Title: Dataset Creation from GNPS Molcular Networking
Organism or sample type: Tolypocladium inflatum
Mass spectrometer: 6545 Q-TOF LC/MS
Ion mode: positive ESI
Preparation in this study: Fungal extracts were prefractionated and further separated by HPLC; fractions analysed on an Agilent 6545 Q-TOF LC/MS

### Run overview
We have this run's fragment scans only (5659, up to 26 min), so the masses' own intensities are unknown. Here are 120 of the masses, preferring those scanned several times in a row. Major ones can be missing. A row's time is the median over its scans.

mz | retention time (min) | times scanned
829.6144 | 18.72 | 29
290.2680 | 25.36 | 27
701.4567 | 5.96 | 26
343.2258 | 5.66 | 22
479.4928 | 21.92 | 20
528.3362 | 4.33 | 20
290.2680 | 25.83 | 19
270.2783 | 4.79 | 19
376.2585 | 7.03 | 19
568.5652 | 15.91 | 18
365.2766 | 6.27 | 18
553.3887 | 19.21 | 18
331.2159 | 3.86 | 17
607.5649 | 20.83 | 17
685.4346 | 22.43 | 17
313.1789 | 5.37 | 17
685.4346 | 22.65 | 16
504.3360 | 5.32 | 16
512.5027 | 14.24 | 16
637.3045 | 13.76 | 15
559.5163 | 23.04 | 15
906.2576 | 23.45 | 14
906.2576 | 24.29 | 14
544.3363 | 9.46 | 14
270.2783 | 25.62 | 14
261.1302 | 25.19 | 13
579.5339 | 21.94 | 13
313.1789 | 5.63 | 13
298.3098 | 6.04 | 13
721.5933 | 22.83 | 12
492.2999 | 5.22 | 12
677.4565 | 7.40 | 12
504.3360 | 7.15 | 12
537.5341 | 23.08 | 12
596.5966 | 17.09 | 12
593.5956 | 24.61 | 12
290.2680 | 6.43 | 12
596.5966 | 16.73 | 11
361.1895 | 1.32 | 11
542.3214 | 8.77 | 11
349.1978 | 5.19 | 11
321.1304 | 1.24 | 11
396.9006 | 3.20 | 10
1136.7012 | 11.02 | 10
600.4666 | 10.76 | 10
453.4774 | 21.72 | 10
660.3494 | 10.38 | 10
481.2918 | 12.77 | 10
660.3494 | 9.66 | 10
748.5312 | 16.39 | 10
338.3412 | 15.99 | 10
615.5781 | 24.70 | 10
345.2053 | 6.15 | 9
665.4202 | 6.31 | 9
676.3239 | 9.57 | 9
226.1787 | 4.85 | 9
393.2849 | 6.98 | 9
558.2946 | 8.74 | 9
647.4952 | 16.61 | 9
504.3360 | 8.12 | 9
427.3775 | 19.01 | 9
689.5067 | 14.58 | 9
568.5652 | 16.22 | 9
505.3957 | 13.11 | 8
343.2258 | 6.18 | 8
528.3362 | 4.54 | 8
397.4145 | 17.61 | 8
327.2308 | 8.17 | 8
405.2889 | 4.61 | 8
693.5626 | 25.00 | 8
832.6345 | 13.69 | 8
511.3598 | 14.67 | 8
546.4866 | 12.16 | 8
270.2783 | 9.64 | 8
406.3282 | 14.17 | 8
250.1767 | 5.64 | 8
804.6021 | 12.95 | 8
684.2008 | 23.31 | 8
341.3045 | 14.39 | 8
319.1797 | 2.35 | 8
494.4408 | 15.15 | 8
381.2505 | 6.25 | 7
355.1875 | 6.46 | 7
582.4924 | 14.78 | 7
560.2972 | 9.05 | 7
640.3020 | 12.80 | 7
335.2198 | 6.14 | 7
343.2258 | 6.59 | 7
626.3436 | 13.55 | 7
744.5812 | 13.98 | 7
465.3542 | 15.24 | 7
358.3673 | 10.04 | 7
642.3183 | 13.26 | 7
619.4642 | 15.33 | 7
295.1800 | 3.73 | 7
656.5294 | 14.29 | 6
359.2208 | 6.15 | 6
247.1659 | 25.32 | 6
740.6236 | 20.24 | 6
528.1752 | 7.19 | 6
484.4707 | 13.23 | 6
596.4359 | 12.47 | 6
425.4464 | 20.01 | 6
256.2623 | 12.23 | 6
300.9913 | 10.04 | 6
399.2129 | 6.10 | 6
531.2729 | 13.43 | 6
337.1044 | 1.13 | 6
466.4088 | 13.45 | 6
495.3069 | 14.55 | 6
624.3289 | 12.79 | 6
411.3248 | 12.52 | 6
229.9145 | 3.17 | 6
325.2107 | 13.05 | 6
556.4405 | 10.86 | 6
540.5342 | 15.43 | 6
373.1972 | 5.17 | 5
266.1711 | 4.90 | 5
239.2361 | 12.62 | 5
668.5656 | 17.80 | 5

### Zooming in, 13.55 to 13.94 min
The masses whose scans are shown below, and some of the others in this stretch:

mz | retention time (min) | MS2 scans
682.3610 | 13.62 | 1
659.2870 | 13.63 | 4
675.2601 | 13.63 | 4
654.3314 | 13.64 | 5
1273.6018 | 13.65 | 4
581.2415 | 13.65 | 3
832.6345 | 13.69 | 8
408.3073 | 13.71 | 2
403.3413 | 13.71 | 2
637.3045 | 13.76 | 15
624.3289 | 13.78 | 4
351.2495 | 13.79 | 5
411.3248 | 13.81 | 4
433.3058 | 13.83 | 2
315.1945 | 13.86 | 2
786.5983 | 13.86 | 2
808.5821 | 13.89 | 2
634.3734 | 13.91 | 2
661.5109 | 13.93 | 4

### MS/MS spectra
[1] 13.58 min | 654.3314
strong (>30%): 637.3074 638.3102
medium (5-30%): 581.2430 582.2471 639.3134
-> Ion C33H54NO8P2+, likely [M+NH4]+ of C33H50O8P2; structure open. This scan alone may not settle the call. (p = 0.74).
Peaks:
m/z 581.2430 C29H43O8P2+ (loss of C4H11N)
m/z 637.3074 C33H51O8P2+ (loss of NH3)
Ranked candidates for C33H50O8P2 [M+NH4]+:
CC(C)(C)c1ccc(OP2(=O)OCC3(CO2)COP(=O)(Oc2ccc(C(C)(C)C)cc2C(C)(C)C)OC3)c(C(C)(C)C)c1: 0.38
not listed: 0.62

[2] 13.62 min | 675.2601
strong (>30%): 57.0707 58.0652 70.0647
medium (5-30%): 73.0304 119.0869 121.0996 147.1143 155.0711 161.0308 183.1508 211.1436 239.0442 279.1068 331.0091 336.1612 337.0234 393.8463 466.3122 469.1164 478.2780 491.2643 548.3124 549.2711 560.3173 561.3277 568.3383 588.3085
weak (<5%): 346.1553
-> Comes out with scan 1, and the two masses fit one molecule, C33H50O8P2, as [M+NH4]+ there and [M+K]+ here. From this scan alone: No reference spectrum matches. No formula scored well. Small ions: 155.0711 C8H11O3+, 70.0647 C4H8N+, 58.0652 C3H8N+.

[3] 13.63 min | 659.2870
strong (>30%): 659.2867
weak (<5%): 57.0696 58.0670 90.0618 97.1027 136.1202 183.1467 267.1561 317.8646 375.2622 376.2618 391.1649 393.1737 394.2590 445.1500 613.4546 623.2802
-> Comes out with scan 1, and the two masses fit one molecule, C33H50O8P2, as [M+NH4]+ there and [M+Na]+ here. So this ion is probably C33H50NaO8P2+.

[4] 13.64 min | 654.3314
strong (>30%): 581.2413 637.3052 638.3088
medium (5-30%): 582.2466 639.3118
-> Ion C33H54NO8P2+, likely [M+NH4]+ of C33H50O8P2; structure open. This scan alone may not settle the call. (p = 0.70).
Peaks:
m/z 581.2413 C29H43O8P2+ (loss of C4H11N)
m/z 637.3052 C33H51O8P2+ (loss of NH3)
Ranked candidates for C33H50O8P2 [M+NH4]+:
CC(C)(C)c1ccc(OP2(=O)OCC3(CO2)COP(=O)(Oc2ccc(C(C)(C)C)cc2C(C)(C)C)OC3)c(C(C)(C)C)c1: 0.29
not listed: 0.71

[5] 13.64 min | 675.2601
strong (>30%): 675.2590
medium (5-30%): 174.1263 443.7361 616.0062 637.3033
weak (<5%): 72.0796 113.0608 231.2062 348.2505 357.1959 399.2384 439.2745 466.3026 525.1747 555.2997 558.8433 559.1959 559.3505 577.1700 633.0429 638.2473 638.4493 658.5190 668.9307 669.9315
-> Elutes with scan 1, and together they fit one molecule, C33H50O8P2, as [M+NH4]+ there and [M+K]+ here. The ion is then C33H50KO8P2+.

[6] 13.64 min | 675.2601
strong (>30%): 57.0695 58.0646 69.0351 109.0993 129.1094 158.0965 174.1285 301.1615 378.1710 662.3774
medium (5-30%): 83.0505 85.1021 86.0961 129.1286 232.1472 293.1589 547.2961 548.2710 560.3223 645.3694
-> Appears at about the same time as scan 1, and the two masses fit one molecule, C33H50O8P2, as [M+NH4]+ there and [M+K]+ here. Going by this scan only: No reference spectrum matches. No formula scored well. Small ions: 174.1285 C12H16N+, 158.0965 C11H12N+, 86.0961 C5H12N+, 58.0646 C3H8N+, 57.0695 C4H9+.

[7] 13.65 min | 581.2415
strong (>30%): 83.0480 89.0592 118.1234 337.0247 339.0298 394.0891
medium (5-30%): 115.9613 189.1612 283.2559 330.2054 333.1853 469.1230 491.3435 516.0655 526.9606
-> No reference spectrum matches. No formula scored well. Small ions: 118.1234 C6H16NO+, 89.0592 C4H9O2+.

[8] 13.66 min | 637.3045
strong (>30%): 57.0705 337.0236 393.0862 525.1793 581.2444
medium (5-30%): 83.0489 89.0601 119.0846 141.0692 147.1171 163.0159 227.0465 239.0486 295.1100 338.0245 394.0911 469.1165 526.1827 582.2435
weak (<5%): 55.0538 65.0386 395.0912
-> Ion C33H51O8P2+, likely [M+H]+ of C33H50O8P2; structure open. (p = 0.76).
Peaks:
m/z 55.0538 C4H7+
m/z 57.0705 C4H9+
m/z 65.0386 C5H5+
m/z 83.0489 C5H7O+
m/z 141.0692 C11H9+
m/z 147.1171 C11H15+
m/z 163.0159 C5H8O4P+
m/z 227.0465 C10H12O4P+
m/z 295.1100 C15H20O4P+
m/z 337.0236 C11H15O8P2+
m/z 393.0862 C15H23O8P2+
m/z 469.1165 C21H27O8P2+
m/z 525.1793 C25H35O8P2+
m/z 581.2444 C29H43O8P2+ (loss of C4H8)
Ranked candidates for C33H50O8P2 [M+H]+:
CC(C)(C)c1ccc(OP2(=O)OCC3(CO2)COP(=O)(Oc2ccc(C(C)(C)C)cc2C(C)(C)C)OC3)c(C(C)(C)C)c1: 0.48
not listed: 0.52

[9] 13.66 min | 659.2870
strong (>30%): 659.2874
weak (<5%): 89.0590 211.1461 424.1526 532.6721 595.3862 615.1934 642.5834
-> Comes out with scan 1, and the two masses fit one molecule, C33H50O8P2, as [M+NH4]+ there and [M+Na]+ here. The ion is then C33H50NaO8P2+.

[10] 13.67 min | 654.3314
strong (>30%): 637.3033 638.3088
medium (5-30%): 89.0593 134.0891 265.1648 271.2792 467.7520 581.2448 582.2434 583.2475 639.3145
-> Best ion formula, uncertain: C33H54NO8P2+. This scan alone may not settle the call.

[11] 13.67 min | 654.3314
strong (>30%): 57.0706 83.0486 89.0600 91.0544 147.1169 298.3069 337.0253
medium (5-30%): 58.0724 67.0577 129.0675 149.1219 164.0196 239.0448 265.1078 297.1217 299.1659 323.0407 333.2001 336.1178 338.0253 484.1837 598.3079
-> Best ion formula, uncertain: C33H54NO8P2+. This scan alone may not settle the call. (p = 0.73).
Peaks:
m/z 57.0706 C4H9+
m/z 83.0486 C5H7O+
m/z 91.0544 C7H7+
m/z 147.1169 C11H15+
m/z 239.0448 C4H17O7P2+
m/z 265.1078 C14H17O5+
m/z 299.1659 C19H23O3+
m/z 598.3079 C30H50NO7P2+ (loss of C3H4O)
Ranked candidates for C33H50O8P2 [M+NH4]+:
CC(C)(C)c1ccc(OP2(=O)OCC3(CO2)COP(=O)(Oc2ccc(C(C)(C)C)cc2C(C)(C)C)OC3)c(C(C)(C)C)c1: 0.26
not listed: 0.74

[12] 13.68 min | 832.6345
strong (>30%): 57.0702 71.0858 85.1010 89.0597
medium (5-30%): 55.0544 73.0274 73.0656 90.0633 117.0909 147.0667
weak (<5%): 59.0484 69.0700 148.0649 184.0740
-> Best ion formula, uncertain: C42H90NO14+. This scan alone may not settle the call. (p = 0.72).
Peaks:
m/z 55.0544 C4H7+
m/z 57.0702 C4H9+
m/z 59.0484 C3H7O+
m/z 69.0700 C5H9+
m/z 71.0858 C5H11+
m/z 73.0656 C4H9O+
m/z 85.1010 C6H13+
m/z 89.0597 C4H9O2+
m/z 117.0909 C6H13O2+
Ranked candidates for C42H86O14 [M+NH4]+:
CCCCCCCCCCCCCCCCOCCOCCOCCOCCOCCOCCOCCOCCOCCOCCOCCOCCOCCO: 0.26
not listed: 0.74

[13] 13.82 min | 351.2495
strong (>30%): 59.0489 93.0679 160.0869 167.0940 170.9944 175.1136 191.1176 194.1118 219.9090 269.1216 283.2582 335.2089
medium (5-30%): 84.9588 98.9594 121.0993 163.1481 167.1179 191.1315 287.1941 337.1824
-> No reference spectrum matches. No formula scored well. Small ions: 160.0869 C9H10N3+, 59.0489 C3H7O+.

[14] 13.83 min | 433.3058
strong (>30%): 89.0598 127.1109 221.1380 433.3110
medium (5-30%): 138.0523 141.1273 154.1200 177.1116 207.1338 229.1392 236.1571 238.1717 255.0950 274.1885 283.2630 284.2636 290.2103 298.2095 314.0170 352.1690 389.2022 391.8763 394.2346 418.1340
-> Ion formula C28H42NaO2+; adduct and structure open. Another ion of the same compound would help confirm this.

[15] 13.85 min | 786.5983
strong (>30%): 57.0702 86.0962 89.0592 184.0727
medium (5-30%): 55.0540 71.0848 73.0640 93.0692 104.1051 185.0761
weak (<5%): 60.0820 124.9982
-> phosphatidylcholine; PC 36:2; C44H84NO8P; [M+H]+.
Peaks:
m/z 55.0540 C4H7+
m/z 57.0702 C4H9+
m/z 71.0848 C5H11+
m/z 73.0640 C4H9O+
m/z 86.0962 C5H12N+
m/z 93.0692 C7H9+
m/z 184.0727 C5H15NO4P+

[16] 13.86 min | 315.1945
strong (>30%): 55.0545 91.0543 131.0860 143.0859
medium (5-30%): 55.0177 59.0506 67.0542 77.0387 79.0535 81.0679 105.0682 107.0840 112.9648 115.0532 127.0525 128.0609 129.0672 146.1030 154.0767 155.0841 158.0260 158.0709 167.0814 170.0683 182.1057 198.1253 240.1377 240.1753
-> Ion formula C20H27O3+; adduct and structure open. (p = 1.00).
Peaks:
m/z 55.0177 C3H3O+
m/z 55.0545 C4H7+
m/z 67.0542 C5H7+
m/z 77.0387 C6H5+
m/z 79.0535 C6H7+
m/z 91.0543 C7H7+
m/z 131.0860 C10H11+
m/z 143.0859 C11H11+

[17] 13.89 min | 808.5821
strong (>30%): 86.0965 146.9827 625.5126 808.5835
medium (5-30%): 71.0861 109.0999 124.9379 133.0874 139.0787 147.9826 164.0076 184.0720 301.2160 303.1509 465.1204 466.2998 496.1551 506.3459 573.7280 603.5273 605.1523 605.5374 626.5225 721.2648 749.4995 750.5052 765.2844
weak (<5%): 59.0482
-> Appears at about the same time as scan 15, and together they fit one molecule, C44H84NO8P, as [M+H]+ there and [M+Na]+ here. So this ion is probably C44H84NNaO8P+.
Peaks:
m/z 71.0861 C5H11+
m/z 86.0965 C5H12N+
m/z 146.9827 C2H5NaO4P+
m/z 164.0076 C2H8NNaO4P+
m/z 301.2160 C20H29O2+
m/z 750.5052 C40H74NNaO8P+ (loss of C4H10)
m/z 808.5835 precursor

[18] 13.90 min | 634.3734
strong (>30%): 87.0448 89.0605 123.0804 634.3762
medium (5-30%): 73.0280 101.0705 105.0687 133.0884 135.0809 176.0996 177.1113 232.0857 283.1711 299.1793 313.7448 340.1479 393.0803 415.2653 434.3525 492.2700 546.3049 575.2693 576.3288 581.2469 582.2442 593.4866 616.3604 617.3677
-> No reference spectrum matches. No formula scored well. Small ions: 135.0809 C9H11O+, 123.0804 C8H11O+, 101.0705 C4H9N2O+, 89.0605 C4H9O2+, 87.0448 C4H7O2+, 73.0280 C3H5O2+.

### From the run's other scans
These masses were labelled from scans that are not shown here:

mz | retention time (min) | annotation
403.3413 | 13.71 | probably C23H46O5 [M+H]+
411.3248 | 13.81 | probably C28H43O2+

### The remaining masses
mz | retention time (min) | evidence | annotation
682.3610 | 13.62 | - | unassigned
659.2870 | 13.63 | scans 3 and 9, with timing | probably [M+Na]+ of the molecule that gives 654.3314 (C33H50O8P2)
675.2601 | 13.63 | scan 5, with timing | probably [M+K]+ of the molecule that gives 654.3314 (C33H50O8P2)
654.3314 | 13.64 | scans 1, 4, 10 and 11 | probably C33H50O8P2 [M+NH4]+
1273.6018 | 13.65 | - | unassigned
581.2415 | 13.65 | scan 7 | unassigned
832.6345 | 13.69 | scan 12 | tentatively C42H90NO14+
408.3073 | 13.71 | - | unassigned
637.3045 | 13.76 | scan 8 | probably C33H50O8P2 [M+H]+
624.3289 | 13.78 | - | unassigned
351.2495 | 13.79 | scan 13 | unassigned
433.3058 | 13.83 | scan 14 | probably C28H42NaO2+
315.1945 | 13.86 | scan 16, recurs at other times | C20H27O3+ (perhaps background, or a peak's tail)
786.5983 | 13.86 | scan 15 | PC 36:2, C44H84NO8P [M+H]+
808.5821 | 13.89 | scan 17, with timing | probably [M+Na]+ of the molecule that gives 786.5983 (PC 36:2)
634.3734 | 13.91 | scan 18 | unassigned
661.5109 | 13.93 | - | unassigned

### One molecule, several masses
- At 13.64 min, 3 masses probably come from one molecule, C33H50O8P2: 654.3314 [M+NH4]+, 659.2870 [M+Na]+ and 675.2601 [M+K]+.
- At 13.86 min, 2 masses probably come from one molecule, PC 36:2 (C44H84NO8P): 786.5983 [M+H]+ and 808.5821 [M+Na]+.